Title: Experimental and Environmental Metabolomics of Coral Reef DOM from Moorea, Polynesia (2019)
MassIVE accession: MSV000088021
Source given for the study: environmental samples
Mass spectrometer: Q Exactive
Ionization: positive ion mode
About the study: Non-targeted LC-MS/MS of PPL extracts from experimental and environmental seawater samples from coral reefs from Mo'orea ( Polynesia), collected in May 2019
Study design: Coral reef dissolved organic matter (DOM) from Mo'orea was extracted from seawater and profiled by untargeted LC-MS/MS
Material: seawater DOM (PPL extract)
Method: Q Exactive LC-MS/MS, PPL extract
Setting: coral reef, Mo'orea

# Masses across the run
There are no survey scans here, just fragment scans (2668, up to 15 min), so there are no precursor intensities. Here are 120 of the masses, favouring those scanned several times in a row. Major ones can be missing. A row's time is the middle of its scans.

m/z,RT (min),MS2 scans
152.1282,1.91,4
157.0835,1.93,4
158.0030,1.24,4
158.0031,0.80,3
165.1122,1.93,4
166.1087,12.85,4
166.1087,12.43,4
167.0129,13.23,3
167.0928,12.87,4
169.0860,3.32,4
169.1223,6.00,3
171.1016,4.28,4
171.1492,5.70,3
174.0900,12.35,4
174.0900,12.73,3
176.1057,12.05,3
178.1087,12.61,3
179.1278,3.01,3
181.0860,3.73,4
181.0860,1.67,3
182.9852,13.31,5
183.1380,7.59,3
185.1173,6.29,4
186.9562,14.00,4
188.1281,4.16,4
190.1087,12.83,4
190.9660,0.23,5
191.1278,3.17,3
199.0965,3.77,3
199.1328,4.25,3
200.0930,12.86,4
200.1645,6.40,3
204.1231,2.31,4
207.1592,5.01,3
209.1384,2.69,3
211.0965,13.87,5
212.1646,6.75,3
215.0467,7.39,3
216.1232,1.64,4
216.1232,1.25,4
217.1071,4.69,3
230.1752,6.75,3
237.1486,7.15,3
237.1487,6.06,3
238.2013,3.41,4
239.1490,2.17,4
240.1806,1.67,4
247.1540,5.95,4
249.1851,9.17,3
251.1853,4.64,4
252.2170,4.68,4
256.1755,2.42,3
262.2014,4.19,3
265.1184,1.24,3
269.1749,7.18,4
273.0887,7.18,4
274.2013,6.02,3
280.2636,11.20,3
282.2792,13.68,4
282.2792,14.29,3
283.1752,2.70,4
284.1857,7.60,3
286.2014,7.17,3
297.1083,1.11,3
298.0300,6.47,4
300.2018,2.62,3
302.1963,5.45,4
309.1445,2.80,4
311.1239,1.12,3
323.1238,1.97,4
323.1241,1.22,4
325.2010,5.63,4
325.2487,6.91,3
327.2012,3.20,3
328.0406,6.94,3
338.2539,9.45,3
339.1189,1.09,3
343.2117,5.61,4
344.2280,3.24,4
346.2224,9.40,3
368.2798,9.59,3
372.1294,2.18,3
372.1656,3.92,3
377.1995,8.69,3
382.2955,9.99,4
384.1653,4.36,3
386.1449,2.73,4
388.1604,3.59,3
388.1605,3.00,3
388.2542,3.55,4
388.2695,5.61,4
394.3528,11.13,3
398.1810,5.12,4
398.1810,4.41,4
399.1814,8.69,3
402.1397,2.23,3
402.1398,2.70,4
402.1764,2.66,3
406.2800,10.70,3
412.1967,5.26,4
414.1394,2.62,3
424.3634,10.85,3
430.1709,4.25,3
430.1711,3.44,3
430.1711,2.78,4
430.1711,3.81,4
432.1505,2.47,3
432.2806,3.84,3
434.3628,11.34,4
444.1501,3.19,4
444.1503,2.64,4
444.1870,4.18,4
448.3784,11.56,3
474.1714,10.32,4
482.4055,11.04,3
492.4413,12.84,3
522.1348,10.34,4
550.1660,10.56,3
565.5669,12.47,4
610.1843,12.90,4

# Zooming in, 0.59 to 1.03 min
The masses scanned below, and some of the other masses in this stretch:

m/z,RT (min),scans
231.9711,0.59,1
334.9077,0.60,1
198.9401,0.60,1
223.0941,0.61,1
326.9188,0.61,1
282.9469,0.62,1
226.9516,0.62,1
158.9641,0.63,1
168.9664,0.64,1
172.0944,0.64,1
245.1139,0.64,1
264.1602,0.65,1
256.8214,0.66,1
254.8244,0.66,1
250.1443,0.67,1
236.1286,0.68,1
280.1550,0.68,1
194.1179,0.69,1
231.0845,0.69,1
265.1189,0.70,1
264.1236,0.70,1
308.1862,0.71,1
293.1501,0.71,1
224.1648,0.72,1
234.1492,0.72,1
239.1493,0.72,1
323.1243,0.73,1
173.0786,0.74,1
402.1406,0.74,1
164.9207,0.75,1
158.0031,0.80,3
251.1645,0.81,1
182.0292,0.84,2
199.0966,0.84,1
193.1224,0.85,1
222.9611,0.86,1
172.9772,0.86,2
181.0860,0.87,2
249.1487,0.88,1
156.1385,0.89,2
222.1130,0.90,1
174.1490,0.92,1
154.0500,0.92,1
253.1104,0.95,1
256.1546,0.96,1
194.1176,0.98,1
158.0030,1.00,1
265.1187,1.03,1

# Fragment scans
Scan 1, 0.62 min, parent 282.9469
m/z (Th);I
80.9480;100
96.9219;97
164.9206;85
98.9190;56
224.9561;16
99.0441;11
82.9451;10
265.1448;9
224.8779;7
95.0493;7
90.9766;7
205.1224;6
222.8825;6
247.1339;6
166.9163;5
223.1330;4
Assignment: Likely inorganic or metal-containing ion. (p = 0.80)

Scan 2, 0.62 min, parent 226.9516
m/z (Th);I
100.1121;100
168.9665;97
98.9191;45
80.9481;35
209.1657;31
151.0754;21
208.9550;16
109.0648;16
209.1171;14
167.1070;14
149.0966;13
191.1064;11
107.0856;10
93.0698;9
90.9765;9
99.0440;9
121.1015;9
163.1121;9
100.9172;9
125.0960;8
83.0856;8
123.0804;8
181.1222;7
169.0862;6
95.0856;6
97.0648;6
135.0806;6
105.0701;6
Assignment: Likely salt cluster ion. A better scan would help confirm this. (p = 0.95)

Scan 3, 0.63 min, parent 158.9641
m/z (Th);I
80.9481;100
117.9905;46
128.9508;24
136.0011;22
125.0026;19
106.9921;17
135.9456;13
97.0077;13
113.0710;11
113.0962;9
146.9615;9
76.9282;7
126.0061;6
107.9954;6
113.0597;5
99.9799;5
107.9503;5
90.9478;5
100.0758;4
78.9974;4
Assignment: Likely salt cluster ion. A better scan would help confirm this. (p = 0.78)

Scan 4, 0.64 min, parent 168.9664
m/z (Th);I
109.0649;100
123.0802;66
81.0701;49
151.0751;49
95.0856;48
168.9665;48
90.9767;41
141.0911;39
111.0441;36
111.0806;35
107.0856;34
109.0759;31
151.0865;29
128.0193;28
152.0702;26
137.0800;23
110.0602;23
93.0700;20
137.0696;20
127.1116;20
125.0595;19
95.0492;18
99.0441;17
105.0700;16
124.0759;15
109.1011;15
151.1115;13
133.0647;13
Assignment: No confident formula. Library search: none.

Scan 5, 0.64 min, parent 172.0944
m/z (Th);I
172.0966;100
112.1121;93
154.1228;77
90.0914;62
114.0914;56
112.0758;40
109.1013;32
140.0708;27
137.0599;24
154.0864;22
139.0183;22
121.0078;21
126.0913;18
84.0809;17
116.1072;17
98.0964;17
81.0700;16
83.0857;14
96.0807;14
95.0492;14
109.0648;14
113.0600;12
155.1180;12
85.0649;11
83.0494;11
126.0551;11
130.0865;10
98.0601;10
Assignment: Fragments with one fitting formula: 130.0865 C6H12NO2+, 126.0551 C6H8NO2+, 116.1072 C6H14NO+, 98.0601 C5H8NO+, 90.0914 C4H12NO+. No confident formula. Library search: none.

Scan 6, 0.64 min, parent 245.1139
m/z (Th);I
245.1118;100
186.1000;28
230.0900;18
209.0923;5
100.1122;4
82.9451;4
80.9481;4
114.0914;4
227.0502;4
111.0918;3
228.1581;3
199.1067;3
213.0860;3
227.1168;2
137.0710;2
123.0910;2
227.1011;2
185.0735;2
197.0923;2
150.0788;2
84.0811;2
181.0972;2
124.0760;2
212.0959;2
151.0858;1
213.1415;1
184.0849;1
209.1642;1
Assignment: Precursor loses 2 H2O to 209.0923. Fragments with one fitting formula: 137.0710 C7H9N2O+, 124.0760 C7H10NO+, 114.0914 C6H12NO+, 111.0918 C6H11N2+, 100.1122 C6H14N+, 84.0811 C5H10N+. No confident formula. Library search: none.

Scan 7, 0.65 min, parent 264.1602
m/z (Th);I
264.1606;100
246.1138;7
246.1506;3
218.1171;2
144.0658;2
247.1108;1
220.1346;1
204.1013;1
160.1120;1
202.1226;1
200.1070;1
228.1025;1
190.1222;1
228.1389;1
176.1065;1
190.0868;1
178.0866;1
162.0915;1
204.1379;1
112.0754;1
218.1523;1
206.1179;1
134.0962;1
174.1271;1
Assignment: Ion formula C15H22NO3+; adduct and structure open.

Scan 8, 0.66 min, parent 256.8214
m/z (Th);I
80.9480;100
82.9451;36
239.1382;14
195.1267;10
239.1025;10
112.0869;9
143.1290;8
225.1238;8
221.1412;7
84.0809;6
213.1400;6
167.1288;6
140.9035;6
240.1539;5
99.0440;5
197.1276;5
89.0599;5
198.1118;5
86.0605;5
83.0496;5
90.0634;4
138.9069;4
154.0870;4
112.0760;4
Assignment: Likely inorganic or metal-containing ion. A better scan would help confirm this. (p = 0.78)

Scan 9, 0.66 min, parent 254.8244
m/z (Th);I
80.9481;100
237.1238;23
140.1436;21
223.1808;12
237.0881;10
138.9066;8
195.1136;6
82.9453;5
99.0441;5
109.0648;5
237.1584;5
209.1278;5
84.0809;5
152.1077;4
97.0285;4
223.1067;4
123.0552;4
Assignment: Probably not a sample metabolite as such: salt cluster ion, Cl4Na5+. A better scan would help confirm this. (p = 0.88)

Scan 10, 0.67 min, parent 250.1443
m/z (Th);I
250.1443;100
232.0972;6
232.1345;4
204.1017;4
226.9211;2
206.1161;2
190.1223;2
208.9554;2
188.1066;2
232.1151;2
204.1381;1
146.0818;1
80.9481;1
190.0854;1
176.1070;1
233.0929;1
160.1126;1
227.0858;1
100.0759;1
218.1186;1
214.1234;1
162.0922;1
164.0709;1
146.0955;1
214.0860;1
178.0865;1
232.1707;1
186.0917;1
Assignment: Ion formula C14H20NO3+; adduct and structure open.

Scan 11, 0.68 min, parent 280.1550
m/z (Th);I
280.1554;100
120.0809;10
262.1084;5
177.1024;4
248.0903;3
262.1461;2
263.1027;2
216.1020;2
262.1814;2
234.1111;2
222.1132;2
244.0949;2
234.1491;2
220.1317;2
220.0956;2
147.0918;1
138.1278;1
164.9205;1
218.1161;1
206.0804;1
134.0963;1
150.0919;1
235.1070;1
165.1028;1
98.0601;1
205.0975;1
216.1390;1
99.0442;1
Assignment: Best ion formula, uncertain: C15H22NO4+.

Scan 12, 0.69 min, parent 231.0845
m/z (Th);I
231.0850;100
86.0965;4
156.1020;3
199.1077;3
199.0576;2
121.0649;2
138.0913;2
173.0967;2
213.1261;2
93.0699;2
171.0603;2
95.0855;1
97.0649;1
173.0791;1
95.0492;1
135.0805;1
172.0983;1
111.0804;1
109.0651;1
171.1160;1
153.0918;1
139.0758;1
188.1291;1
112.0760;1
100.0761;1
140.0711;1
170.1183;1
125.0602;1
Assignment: Precursor loses CH4O to 199.0576. Fragments with one fitting formula: 140.0711 C7H10NO2+, 138.0913 C8H12NO+, 121.0649 C8H9O+, 112.0760 C6H10NO+, 111.0804 C7H11O+, 100.0761 C5H10NO+, 97.0649 C6H9O+, 95.0855 C7H11+, 95.0492 C6H7O+, 93.0699 C7H9+. No confident formula. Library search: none.

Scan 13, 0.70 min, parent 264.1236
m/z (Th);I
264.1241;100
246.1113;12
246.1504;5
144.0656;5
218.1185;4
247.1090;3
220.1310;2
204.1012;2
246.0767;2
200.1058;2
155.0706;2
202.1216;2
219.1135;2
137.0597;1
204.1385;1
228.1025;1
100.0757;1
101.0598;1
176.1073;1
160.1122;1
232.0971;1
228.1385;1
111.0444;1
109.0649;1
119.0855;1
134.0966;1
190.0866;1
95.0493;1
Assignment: Ion formula C14H18NO4+; adduct and structure open.

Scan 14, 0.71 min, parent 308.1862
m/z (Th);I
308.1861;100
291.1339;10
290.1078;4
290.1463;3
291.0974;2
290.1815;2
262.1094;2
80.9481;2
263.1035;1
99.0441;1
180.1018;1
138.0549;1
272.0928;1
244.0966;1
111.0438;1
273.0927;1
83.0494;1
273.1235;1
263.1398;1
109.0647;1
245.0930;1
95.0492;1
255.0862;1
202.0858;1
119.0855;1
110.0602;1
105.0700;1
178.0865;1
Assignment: Best ion formula, uncertain: C17H26NO4+.

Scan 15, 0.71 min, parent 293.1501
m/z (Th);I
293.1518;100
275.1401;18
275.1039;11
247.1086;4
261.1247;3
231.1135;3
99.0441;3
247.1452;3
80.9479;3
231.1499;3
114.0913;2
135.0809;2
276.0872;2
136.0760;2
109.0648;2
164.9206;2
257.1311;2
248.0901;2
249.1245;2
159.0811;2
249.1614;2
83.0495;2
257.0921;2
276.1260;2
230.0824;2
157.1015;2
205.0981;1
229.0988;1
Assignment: Precursor loses H2O to 275.1401, CH4O to 261.1247, CH2O2 to 247.1452, C2H6O to 247.1086. Fragments with one fitting formula: 157.1015 C12H13+, 136.0760 C8H10NO+, 135.0809 C9H11O+, 114.0913 C6H12NO+, 109.0648 C7H9O+, 99.0441 C5H7O2+, 83.0495 C5H7O+. No confident formula. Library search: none.

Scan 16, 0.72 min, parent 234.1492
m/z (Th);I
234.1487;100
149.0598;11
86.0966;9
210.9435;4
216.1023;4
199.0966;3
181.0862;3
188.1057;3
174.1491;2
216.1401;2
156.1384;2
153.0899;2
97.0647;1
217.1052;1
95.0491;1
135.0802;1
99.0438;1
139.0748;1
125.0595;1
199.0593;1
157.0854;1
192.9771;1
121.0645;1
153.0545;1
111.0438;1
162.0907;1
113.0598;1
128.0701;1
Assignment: Best ion formula, uncertain: C14H20NO2+. (p = 0.81).
Peaks: 234.1487 precursor; 162.0907 C10H12NO+ (C4H8O lost); 149.0598 C9H9O2+ (C5H11N lost); 139.0748 C8H11O2+ (C6H9N lost); 135.0802 C9H11O+ (C5H9NO lost); 128.0701 C6H10NO2+ (C8H10 lost); 125.0595 C7H9O2+ (C7H11N lost); 121.0645 C8H9O+ (C6H11NO lost); 113.0598 C6H9O2+ (C8H11N lost); 111.0438 C6H7O2+ (C8H13N lost); 99.0438 C5H7O2+ (C9H13N lost); 97.0647 C6H9O+ (C8H11NO lost); 95.0491 C6H7O+ (C8H13NO lost); 86.0966 C5H12N+ (C9H8O2 lost)

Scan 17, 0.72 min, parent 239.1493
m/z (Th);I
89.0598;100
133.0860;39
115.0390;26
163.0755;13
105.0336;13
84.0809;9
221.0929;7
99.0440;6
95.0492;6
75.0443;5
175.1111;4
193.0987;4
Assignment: Likely pentaethylene glycol, OCCOCCOCCOCCOCCO (C10H22O6, [M+H]+). (p = 0.81). Class: Organooxygen compounds.
Chance of each structure for C10H22O6 [M+H]+: 0.81 pentaethylene glycol, OCCOCCOCCOCCOCCO; 0.19 other
Peaks: 133.0860 C6H13O3+ (C4H10O3 lost); 115.0390 C5H7O3+; 105.0336 C7H5O+; 99.0440 C5H7O2+; 95.0492 C6H7O+; 89.0598 C4H9O2+ (C6H14O4 lost); 75.0443 C3H7O2+ (C7H16O4 lost)

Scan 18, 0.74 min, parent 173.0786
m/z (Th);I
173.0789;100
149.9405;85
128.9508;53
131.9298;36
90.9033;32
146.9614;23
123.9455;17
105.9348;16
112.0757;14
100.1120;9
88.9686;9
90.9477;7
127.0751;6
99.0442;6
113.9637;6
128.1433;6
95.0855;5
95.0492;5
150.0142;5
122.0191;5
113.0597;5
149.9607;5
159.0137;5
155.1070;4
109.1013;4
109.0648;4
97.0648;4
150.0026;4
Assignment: Likely inorganic or metal-containing ion. (p = 0.80)

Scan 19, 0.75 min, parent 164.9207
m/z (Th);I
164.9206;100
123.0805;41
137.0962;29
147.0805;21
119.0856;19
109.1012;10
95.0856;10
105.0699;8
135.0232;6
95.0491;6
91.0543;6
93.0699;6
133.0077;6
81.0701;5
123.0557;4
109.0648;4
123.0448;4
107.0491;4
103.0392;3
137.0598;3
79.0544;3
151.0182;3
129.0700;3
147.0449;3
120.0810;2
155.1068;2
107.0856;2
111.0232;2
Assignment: No confident formula. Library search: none.

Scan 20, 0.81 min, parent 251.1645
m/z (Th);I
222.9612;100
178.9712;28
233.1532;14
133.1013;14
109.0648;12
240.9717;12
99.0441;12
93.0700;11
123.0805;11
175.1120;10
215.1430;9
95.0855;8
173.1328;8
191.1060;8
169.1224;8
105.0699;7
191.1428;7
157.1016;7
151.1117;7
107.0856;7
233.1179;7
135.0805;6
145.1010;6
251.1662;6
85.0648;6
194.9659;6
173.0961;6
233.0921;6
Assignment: Likely formula C15H22O3 ([M+H]+, ion C15H23O3+). Much of the strong signal is not assigned to this ion.

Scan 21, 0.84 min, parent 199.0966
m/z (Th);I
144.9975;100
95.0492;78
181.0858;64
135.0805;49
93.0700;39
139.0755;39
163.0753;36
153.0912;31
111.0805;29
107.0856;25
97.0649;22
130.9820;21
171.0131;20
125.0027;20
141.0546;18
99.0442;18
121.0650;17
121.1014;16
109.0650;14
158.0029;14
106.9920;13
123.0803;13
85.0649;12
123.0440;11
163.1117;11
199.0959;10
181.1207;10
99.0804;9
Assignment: Likely formula C10H14O4 ([M+H]+, ion C10H15O4+). (p = 0.82).
Peaks: 199.0959 precursor; 181.0858 C10H13O3+ (H2O lost); 163.0753 C10H11O2+ (2 H2O lost); 153.0912 C9H13O2+ (CH2O2 lost); 141.0546 C7H9O3+ (C3H6O lost); 139.0755 C8H11O2+ (C2H4O2 lost); 135.0805 C9H11O+ (CH2O2 + H2O lost); 123.0803 C8H11O+ (C2H4O3 lost); 123.0440 C7H7O2+ (C3H8O2 lost); 121.0650 C8H9O+ (C2H6O3 lost); 111.0805 C7H11O+ (C3H4O3 lost); 109.0650 C7H9O+ (C3H6O3 lost); 107.0856 C8H11+ (C2H4O4 lost); 99.0804 C6H11O+ (C4H4O3 lost); 99.0442 C5H7O2+ (C5H8O2 lost); 97.0649 C6H9O+ (C4H6O3 lost); 95.0492 C6H7O+ (C4H8O3 lost); 93.0700 C7H9+ (C3H6O4 lost); 85.0649 C5H9O+ (C5H6O3 lost)

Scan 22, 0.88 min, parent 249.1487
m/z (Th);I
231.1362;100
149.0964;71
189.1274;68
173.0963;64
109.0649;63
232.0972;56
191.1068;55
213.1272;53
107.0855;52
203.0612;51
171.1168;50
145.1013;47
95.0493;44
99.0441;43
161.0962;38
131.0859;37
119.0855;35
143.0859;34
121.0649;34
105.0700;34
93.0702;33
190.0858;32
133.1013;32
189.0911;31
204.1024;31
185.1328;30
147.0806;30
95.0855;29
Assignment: Likely formula C15H20O3 ([M+H]+, ion C15H21O3+). (p = 0.80). Class: Prenol lipids.
Peaks: 213.1272 C15H17O+ (2 H2O lost); 191.1068 C12H15O2+ (C3H6O lost); 189.1274 C13H17O+ (C2H4O2 lost); 189.0911 C12H13O2+ (C3H8O lost); 185.1328 C14H17+ (CH2O2 + H2O lost); 173.0963 C12H13O+ (C3H8O2 lost); 171.1168 C13H15+ (C2H6O3 lost); 161.0962 C11H13O+ (C4H8O2 lost); 149.0964 C10H13O+ (C5H8O2 lost); 147.0806 C10H11O+ (C5H10O2 lost); 145.1013 C11H13+ (C4H8O3 lost); 143.0859 C11H11+ (C4H10O3 lost); 133.1013 C10H13+ (C5H8O3 lost); 131.0859 C10H11+ (C5H10O3 lost); 121.0649 C8H9O+ (C7H12O2 lost); 119.0855 C9H11+ (C6H10O3 lost); 109.0649 C7H9O+ (C8H12O2 lost); 107.0855 C8H11+ (C7H10O3 lost); 105.0700 C8H9+ (C7H12O3 lost); 99.0441 C5H7O2+ (C10H14O lost); 95.0855 C7H11+ (C8H10O3 lost); 95.0493 C6H7O+ (C9H14O2 lost); 93.0702 C7H9+ (C8H12O3 lost)

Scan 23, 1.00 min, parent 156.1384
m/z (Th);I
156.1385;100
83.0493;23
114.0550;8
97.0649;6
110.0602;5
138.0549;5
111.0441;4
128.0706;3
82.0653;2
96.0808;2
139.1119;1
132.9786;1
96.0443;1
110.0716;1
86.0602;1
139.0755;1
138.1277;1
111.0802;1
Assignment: Ion formula C9H18NO+; adduct and structure open. (p = 0.91).
Peaks: 156.1385 precursor; 139.1119 C9H15O+ (NH3 lost); 138.1277 C9H16N+ (H2O lost); 111.0802 C7H11O+ (C2H7N lost); 97.0649 C6H9O+ (C3H9N lost); 96.0808 C6H10N+ (C3H8O lost); 86.0602 C4H8NO+ (C5H10 lost); 83.0493 C5H7O+ (C4H11N lost); 82.0653 C5H8N+ (C4H10O lost)

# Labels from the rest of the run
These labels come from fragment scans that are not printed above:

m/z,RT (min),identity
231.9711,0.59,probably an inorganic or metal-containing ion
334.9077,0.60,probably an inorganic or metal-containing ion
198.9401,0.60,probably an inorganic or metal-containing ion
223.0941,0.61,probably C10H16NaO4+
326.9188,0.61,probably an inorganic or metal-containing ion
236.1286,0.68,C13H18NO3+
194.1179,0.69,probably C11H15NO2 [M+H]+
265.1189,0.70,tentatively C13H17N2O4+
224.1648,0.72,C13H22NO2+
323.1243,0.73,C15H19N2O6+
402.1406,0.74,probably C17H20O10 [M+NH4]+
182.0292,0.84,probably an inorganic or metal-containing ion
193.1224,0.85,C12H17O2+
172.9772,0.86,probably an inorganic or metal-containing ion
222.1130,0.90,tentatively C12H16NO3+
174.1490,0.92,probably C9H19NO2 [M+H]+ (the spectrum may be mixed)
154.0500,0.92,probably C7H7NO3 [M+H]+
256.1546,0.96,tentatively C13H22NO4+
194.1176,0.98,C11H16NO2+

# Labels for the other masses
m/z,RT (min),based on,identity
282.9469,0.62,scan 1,probably an inorganic or metal-containing ion
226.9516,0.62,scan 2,probably a salt cluster ion
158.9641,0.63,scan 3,probably a salt cluster ion
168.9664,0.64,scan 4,not assigned
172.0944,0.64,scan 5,not assigned
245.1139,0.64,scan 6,not assigned
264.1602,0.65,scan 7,probably C15H22NO3+
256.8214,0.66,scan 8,probably an inorganic or metal-containing ion
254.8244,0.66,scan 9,probably a salt cluster ion
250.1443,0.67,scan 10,probably C14H20NO3+
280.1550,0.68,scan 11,tentatively C15H22NO4+
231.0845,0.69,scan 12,not assigned
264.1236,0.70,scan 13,probably C14H18NO4+
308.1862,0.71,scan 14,tentatively C17H26NO4+
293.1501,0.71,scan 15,not assigned
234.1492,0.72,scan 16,tentatively C14H20NO2+
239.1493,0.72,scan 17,"likely pentaethylene glycol, C10H22O6 [M+H]+, usually a lab contaminant"
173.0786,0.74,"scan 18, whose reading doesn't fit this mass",not assigned
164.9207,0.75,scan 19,not assigned
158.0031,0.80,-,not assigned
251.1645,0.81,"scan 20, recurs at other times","probably C15H22O3 [M+H]+ (the spectrum may be mixed) (perhaps background, or a peak's tail)"
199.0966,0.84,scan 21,probably C10H14O4 [M+H]+
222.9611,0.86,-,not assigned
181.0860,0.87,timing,probably [M+H-H2O]+ of the molecule that gives 199.0966 (C10H14O4)
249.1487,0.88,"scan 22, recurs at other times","probably C15H20O3 [M+H]+ (perhaps background, or a peak's tail)"
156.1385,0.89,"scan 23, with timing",probably [M+H-H2O]+ of the molecule that gives 174.1490 (C9H19NO2)
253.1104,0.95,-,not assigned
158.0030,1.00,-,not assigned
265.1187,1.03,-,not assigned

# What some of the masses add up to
- At 0.84 min, 2 masses probably come from one molecule, C10H14O4: 199.0966 [M+H]+ and 181.0860 [M+H-H2O]+.
- At 0.92 min, 2 masses probably come from one molecule, C9H19NO2: 174.1490 [M+H]+ and 156.1385 [M+H-H2O]+.